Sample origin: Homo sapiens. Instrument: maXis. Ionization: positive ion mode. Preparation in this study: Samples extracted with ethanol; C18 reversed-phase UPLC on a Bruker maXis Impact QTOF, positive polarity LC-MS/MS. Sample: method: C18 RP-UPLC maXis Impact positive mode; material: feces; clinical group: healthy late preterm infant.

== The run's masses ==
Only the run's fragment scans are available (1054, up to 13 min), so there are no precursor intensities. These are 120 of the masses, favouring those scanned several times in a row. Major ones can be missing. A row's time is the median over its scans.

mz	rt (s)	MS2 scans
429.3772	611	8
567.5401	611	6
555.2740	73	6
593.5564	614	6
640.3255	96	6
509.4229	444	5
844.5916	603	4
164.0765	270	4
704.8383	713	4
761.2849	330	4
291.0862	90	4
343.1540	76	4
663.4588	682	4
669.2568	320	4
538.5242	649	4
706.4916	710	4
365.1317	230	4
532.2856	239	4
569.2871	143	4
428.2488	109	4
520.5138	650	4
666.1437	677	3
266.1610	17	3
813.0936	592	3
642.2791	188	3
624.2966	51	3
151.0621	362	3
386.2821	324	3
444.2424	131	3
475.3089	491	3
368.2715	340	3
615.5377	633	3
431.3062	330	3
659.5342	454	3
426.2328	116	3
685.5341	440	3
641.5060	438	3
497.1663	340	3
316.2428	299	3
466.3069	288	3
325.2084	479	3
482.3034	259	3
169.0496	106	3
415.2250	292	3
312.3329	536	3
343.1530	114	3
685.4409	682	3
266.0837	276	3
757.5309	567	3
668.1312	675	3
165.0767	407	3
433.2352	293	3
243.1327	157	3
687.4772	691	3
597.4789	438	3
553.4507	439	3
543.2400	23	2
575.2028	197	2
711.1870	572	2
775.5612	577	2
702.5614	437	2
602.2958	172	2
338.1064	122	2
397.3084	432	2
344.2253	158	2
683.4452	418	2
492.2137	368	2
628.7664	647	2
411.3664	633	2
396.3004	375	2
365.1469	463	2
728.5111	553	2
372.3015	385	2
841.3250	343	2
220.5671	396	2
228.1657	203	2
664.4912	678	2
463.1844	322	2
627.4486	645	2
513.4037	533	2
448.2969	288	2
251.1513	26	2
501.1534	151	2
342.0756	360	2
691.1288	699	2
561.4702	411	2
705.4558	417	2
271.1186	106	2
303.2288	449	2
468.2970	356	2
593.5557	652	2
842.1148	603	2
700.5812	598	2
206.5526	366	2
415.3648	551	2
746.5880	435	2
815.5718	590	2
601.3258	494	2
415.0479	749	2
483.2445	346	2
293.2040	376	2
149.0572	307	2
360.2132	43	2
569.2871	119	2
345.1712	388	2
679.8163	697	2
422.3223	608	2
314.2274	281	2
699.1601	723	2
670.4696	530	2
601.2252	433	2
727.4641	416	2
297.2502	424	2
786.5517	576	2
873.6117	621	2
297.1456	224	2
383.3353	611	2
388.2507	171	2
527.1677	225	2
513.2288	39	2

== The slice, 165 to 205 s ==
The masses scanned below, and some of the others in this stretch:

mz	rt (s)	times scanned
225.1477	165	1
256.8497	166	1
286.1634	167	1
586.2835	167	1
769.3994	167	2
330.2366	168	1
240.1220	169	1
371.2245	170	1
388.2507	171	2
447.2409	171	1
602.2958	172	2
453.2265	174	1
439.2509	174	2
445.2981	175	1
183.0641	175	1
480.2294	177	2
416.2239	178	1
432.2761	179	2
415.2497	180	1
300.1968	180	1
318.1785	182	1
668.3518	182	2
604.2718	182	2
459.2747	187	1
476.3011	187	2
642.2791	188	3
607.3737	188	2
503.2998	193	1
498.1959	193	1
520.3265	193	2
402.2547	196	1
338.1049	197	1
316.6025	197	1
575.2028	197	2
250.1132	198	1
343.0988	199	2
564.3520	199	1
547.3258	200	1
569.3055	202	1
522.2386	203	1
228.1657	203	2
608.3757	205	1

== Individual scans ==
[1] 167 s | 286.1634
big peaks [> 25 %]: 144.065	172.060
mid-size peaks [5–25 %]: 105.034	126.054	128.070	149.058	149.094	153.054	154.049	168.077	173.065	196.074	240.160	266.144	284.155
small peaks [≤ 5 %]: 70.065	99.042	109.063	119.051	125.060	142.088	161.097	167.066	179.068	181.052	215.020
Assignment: Ion C14H24NO5+, likely [M+H]+ of C14H23NO5; structure open.
Peak formulas, by exact mass:
70.065 = C4H8N+
99.042 = C5H7O2+
105.034 = C7H5O+
119.051 = C8H7O+
126.054 = C6H8NO2+
128.070 = C6H10NO2+
144.065 = C6H10NO3+
149.058 = C9H9O2+
149.094 = C10H13O+
153.054 = C8H9O3+
154.049 = C7H8NO3+
172.060 = C7H10NO4+
240.160 = C13H22NO3+

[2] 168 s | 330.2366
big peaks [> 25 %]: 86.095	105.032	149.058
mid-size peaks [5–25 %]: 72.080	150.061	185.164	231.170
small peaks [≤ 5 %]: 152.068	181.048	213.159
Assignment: Low-mass fragments fit 86.095 C5H12N+, 72.080 C4H10N+. Formula: undetermined. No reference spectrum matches.

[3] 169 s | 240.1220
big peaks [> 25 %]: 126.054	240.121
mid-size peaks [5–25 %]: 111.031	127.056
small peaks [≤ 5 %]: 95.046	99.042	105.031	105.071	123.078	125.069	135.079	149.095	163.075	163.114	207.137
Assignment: Ion C12H18NO4+, likely [M+H]+ of C12H17NO4; structure open.
Peak formulas, by exact mass:
126.054 = C6H8NO2+
240.121 = precursor

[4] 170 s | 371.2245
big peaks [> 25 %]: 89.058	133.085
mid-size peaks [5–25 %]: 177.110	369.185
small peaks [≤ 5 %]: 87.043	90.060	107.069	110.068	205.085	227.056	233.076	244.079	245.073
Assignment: Ion formula probably C16H35O9+. This ion alone may not settle the call. Much of the strong signal is not assigned to this ion.

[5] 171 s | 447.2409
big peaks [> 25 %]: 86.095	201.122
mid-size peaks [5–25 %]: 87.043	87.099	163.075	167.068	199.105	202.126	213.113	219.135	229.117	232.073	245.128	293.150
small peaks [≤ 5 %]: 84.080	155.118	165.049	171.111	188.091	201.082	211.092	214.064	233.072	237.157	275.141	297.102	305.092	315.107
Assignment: Ion formula probably C19H35N4O8+. This scan alone may not settle the call.
Peak formulas, by exact mass:
86.095 = C5H12N+
87.043 = C4H7O2+
155.118 = C8H15N2O+
163.075 = C10H11O2+
167.068 = C4H11N2O5+
171.111 = C8H15N2O2+
188.091 = C8H14NO4+
199.105 = C4H15N4O5+
201.122 = C9H17N2O3+
219.135 = C9H19N2O4+
229.117 = C10H17N2O4+
245.128 = C14H17N2O2+
297.102 = C8H17N4O8+

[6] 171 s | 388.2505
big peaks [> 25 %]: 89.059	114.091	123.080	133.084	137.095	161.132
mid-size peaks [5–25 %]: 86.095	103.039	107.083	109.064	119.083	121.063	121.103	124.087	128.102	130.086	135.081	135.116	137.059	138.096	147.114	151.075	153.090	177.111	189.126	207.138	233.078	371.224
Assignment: Composition C16H38NO9+; not identified further. Class: Organooxygen compounds. This scan alone may not settle the call.
Peak formulas, by exact mass:
89.059 = C4H9O2+
103.039 = C4H7O3+
109.064 = C7H9O+
123.080 = C8H11O+
135.081 = C9H11O+
135.116 = C10H15+
137.059 = C8H9O2+
137.095 = C9H13O+
151.075 = C9H11O2+
153.090 = C9H13O2+
161.132 = C12H17+
177.111 = C8H17O4+
189.126 = C13H17O+
207.138 = C13H19O2+
371.224 = C16H35O9+

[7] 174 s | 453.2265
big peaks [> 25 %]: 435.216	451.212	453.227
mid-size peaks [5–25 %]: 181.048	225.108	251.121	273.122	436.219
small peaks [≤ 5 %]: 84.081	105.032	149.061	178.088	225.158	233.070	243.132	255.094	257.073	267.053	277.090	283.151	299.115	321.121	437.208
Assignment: Mass differences fit H2O to 435.216. Low-mass fragments fit 84.081 C5H10N+. Formula candidates: C22H33N2O8+ 0.13. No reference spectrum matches.

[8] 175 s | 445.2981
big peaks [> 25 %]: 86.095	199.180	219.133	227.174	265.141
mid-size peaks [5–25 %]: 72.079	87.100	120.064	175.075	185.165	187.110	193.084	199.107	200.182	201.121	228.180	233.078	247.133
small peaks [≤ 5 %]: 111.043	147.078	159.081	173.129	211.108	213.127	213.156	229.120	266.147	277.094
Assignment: Ion C21H41N4O6+, likely [M+H]+ of C21H40N4O6; structure open. This scan alone may not settle the call.
Peak formulas, by exact mass:
86.095 = C5H12N+
147.078 = C5H11N2O3+
175.075 = C11H11O2+
185.165 = C10H21N2O+
199.107 = C9H15N2O3+
199.180 = C11H23N2O+
201.121 = C9H17N2O3+
213.127 = C15H17O+
219.133 = C9H19N2O4+
227.174 = C12H23N2O2+
233.078 = C8H13N2O6+
265.141 = C10H21N2O6+

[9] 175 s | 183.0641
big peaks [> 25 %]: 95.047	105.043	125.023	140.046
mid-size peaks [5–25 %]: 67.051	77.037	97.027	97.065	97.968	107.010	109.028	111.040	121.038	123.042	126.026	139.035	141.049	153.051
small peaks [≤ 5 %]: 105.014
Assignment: Composition C9H11O4+; not identified further. Much of the strong signal is not assigned to this ion.

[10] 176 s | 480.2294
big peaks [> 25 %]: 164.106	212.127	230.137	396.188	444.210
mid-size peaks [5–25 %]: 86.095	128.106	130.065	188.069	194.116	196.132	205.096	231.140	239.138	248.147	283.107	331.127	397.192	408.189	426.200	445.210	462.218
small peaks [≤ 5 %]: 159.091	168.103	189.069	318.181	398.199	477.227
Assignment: Ion C23H34N3O8+, likely [M+H]+ of C23H33N3O8; structure open. Class: Carboxylic acids and derivatives. This scan alone may not settle the call.
Peak formulas, by exact mass:
86.095 = C5H12N+
128.106 = C7H14NO+
130.065 = C9H8N+
159.091 = C10H11N2+
164.106 = C10H14NO+
168.103 = C9H14NO2+
188.069 = C11H10NO2+
194.116 = C11H16NO2+
196.132 = C11H18NO2+
205.096 = C11H13N2O2+
212.127 = C11H18NO3+
230.137 = C11H20NO4+
239.138 = C12H19N2O3+
248.147 = C11H22NO5+
318.181 = C17H24N3O3+
331.127 = C17H19N2O5+
408.189 = C23H26N3O4+
426.200 = C23H28N3O5+
444.210 = C23H30N3O6+
462.218 = C23H32N3O7+
Chance of each structure for C23H33N3O8 [M+H]+:
CC(C)CC(NCC(=O)C(O)C(O)C(O)CO)C(=O)NC(Cc1c[nH]c2ccccc12)C(=O)O (in silico): 12%
CCC(C)C(NCC(=O)C(O)C(O)C(O)CO)C(=O)NC(Cc1c[nH]c2ccccc12)C(=O)O (in silico): 4%
other: 84%

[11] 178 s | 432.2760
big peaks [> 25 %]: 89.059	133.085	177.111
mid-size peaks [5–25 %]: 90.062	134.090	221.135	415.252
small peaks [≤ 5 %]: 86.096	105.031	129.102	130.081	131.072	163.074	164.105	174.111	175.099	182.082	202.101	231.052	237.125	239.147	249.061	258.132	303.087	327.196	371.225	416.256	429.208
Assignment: [M+NH4]+ of C18H38O10, probably Nonaethylene glycol, OCCOCCOCCOCCOCCOCCOCCOCCOCCO.
Peak formulas, by exact mass:
89.059 = C4H9O2+ (*CCOCCO)
133.085 = C6H13O3+ (*CCOCCOCCO)
177.111 = C8H17O4+ (*CCOCCOCCOCCO)
221.135 = C17H17+
371.225 = C16H35O9+ (*OCCOCCOCCOCCOCCOCCOCCOCCO)
415.252 = C18H39O10+
Chance of each structure for C18H38O10 [M+NH4]+:
Nonaethylene glycol, OCCOCCOCCOCCOCCOCCOCCOCCOCCO: 77%
other: 23%

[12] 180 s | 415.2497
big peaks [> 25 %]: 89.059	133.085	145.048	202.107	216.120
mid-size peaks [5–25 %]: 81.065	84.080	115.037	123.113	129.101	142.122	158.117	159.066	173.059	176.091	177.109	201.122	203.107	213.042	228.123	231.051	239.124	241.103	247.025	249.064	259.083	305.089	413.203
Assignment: Elutes with scan 11, and the two masses fit one molecule, C18H38O10, as [M+NH4]+ there and [M+H]+ here. That would make the ion C18H39O10+.

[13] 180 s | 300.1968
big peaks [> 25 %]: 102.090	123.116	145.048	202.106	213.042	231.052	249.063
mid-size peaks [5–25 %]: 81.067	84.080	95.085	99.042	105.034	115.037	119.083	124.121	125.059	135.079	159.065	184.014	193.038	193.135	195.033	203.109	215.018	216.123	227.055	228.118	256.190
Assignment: Low-mass fragments fit 84.080 C5H10N+. Formula: undetermined. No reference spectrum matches.

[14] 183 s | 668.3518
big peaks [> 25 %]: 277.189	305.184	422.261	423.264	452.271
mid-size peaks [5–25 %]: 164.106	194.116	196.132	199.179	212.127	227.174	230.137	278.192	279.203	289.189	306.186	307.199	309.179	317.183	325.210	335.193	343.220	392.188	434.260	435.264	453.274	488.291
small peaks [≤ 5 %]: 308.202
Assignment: Formula: undetermined. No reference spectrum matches.

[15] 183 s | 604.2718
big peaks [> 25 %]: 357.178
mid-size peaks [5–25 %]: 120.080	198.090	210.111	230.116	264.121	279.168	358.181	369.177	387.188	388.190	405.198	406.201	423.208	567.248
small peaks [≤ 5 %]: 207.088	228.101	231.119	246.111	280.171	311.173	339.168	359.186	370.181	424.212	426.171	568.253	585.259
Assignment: Formula candidates: C31H42NO11+ 0.31. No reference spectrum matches.

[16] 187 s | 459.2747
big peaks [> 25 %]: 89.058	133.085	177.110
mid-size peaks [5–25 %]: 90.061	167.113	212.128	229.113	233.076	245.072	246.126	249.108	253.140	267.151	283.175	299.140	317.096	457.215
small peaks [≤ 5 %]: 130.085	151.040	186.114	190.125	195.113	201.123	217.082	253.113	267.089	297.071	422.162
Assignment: [M+H]+ of C20H42O11, probably decaethylene glycol, OCCOCCOCCOCCOCCOCCOCCOCCOCCOCCO. This scan alone may not settle the call.
Peak formulas, by exact mass:
133.085 = C6H13O3+ (*CCOCCOCCO)
151.040 = C8H7O3+
177.110 = C8H17O4+ (*CCOCCOCCOCCO)
283.175 = C12H27O7+ (*OCCOCCOCCOCCOCCOCCO)
Chance of each structure for C20H42O11 [M+H]+:
decaethylene glycol, OCCOCCOCCOCCOCCOCCOCCOCCOCCOCCO: 80%
other: 20%

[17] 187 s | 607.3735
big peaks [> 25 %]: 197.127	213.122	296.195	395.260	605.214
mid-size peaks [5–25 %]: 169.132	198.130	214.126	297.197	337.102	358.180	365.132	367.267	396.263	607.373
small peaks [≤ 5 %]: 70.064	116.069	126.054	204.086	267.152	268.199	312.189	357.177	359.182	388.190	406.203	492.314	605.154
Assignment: Tentatively CC(C)C(NC(=O)C1CCCN1)C(=O)NC(C(=O)NC(C(=O)N1CCCC1C(=O)N1CCCC1C(=O)O)C(C)C)C(C)C or a related isomer (C30H50N6O7, [M+H]+).
Peak formulas, by exact mass:
169.132 = C9H17N2O+
197.127 = C10H17N2O2+
213.122 = C10H17N2O3+
337.102 = C15H17N2O7+
365.132 = C17H21N2O7+

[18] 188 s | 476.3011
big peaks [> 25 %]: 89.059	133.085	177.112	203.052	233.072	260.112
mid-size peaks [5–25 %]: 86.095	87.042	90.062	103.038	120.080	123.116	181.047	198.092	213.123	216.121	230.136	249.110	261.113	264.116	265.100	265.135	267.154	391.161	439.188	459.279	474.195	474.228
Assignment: Appears at about the same time as scan 16, and together they fit one molecule, C20H42O11, as [M+H]+ there and [M+NH4]+ here. So this ion is probably C20H46NO11+.
Peak formulas, by exact mass:
89.059 = C4H9O2+
103.038 = C4H7O3+
123.116 = C9H15+
133.085 = C6H13O3+
177.112 = C8H17O4+
198.092 = C13H12NO+
216.121 = C10H18NO4+
230.136 = C11H20NO4+
249.110 = C14H17O4+
260.112 = C11H18NO6+
459.279 = C20H43O11+

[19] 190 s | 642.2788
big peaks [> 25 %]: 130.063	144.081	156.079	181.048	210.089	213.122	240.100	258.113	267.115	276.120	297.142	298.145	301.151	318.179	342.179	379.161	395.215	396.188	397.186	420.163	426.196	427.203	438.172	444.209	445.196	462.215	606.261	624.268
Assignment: Ion C29H44N3O13+, likely [M+H]+ of C29H43N3O13; structure open.
Peak formulas, by exact mass:
130.063 = C9H8N+
144.081 = C10H10N+
156.079 = C11H10N+
213.122 = C10H17N2O3+
258.113 = C15H16NO3+
301.151 = C11H25O9+
318.179 = C17H24N3O3+
379.161 = C16H27O10+
396.188 = C16H30NO10+
426.196 = C17H32NO11+
606.261 = C29H40N3O11+
624.268 = C29H42N3O12+

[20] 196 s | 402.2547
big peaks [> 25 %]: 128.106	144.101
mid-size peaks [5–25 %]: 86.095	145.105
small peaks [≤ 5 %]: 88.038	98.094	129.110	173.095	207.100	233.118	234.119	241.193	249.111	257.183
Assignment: Ion C19H36N3O6+, likely [M+H]+ of C19H35N3O6; structure open.
Peak formulas, by exact mass:
86.095 = C5H12N+
128.106 = C7H14NO+
144.101 = C7H14NO2+

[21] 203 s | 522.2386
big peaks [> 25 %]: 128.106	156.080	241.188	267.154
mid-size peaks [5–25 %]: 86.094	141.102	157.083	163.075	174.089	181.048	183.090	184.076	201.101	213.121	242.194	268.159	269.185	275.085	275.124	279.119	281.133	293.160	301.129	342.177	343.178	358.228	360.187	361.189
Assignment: Mass differences fit C6H10O5 to 360.187, C6H12O6 to 342.177. Formula: undetermined. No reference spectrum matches.

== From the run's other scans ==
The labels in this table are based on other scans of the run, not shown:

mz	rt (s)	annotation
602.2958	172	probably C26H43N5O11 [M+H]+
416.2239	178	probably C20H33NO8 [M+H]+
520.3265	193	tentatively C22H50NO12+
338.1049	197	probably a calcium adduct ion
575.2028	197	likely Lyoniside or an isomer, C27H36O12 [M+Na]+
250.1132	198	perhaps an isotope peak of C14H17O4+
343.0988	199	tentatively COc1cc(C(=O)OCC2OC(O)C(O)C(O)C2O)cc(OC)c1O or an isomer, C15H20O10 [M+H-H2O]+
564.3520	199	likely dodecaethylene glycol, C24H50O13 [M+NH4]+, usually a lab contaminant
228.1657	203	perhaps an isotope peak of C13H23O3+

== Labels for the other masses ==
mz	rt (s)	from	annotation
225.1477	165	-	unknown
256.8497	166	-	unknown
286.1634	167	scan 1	probably C14H23NO5 [M+H]+
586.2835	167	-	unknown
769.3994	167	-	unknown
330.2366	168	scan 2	unknown
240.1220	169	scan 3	probably C12H17NO4 [M+H]+
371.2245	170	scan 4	tentatively C16H35O9+ (the spectrum may be mixed), in a PEG-type series, so probably a contaminant
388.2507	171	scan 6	probably C16H38NO9+
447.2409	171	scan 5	tentatively C19H35N4O8+
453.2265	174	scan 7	unknown
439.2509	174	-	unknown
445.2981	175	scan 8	probably C21H40N4O6 [M+H]+
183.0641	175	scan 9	probably C9H11O4+ (the spectrum may be mixed)
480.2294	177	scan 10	probably C23H33N3O8 [M+H]+
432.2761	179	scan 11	likely Nonaethylene glycol, C18H38O10 [M+NH4]+, usually a lab contaminant
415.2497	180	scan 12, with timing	probably [M+H]+ of the molecule that gives 432.2761 (likely Nonaethylene glycol), usually a lab contaminant
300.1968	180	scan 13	unknown
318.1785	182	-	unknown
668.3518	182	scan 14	unknown
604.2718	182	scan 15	unknown
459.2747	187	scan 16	likely decaethylene glycol, C20H42O11 [M+H]+, usually a lab contaminant
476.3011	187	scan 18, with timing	probably [M+NH4]+ of the molecule that gives 459.2747 (likely decaethylene glycol), usually a lab contaminant
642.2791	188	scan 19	probably C29H43N3O13 [M+H]+
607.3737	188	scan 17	tentatively CC(C)C(NC(=O)C1CCCN1)C(=O)NC(C(=O)NC(C(=O)N1CCCC1C(=O)N1CCCC1C(=O)O)C(C)C)C(C)C or an isomer, C30H50N6O7 [M+H]+
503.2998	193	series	probably a PEG-type polymer or detergent, in a series 44.026 Da apart in neutral mass
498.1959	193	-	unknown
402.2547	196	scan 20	probably C19H35N3O6 [M+H]+
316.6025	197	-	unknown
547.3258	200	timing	probably [M+H]+ of the molecule that gives 564.3520 (likely dodecaethylene glycol), usually a lab contaminant
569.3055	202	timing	probably [M+Na]+ of the molecule that gives 564.3520 (likely dodecaethylene glycol), usually a lab contaminant
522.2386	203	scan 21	unknown
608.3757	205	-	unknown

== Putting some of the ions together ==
- At 179 s, 2 masses probably come from one molecule, likely Nonaethylene glycol (C18H38O10), usually a lab contaminant: 432.2761 [M+NH4]+ and 415.2497 [M+H]+.
- At 187 s, 2 masses probably come from one molecule, likely decaethylene glycol (C20H42O11), usually a lab contaminant: 459.2747 [M+H]+ and 476.3011 [M+NH4]+.
- At 199 s, 3 masses probably come from one molecule, likely dodecaethylene glycol (C24H50O13), usually a lab contaminant: 564.3520 [M+NH4]+, 547.3258 [M+H]+ and 569.3055 [M+Na]+.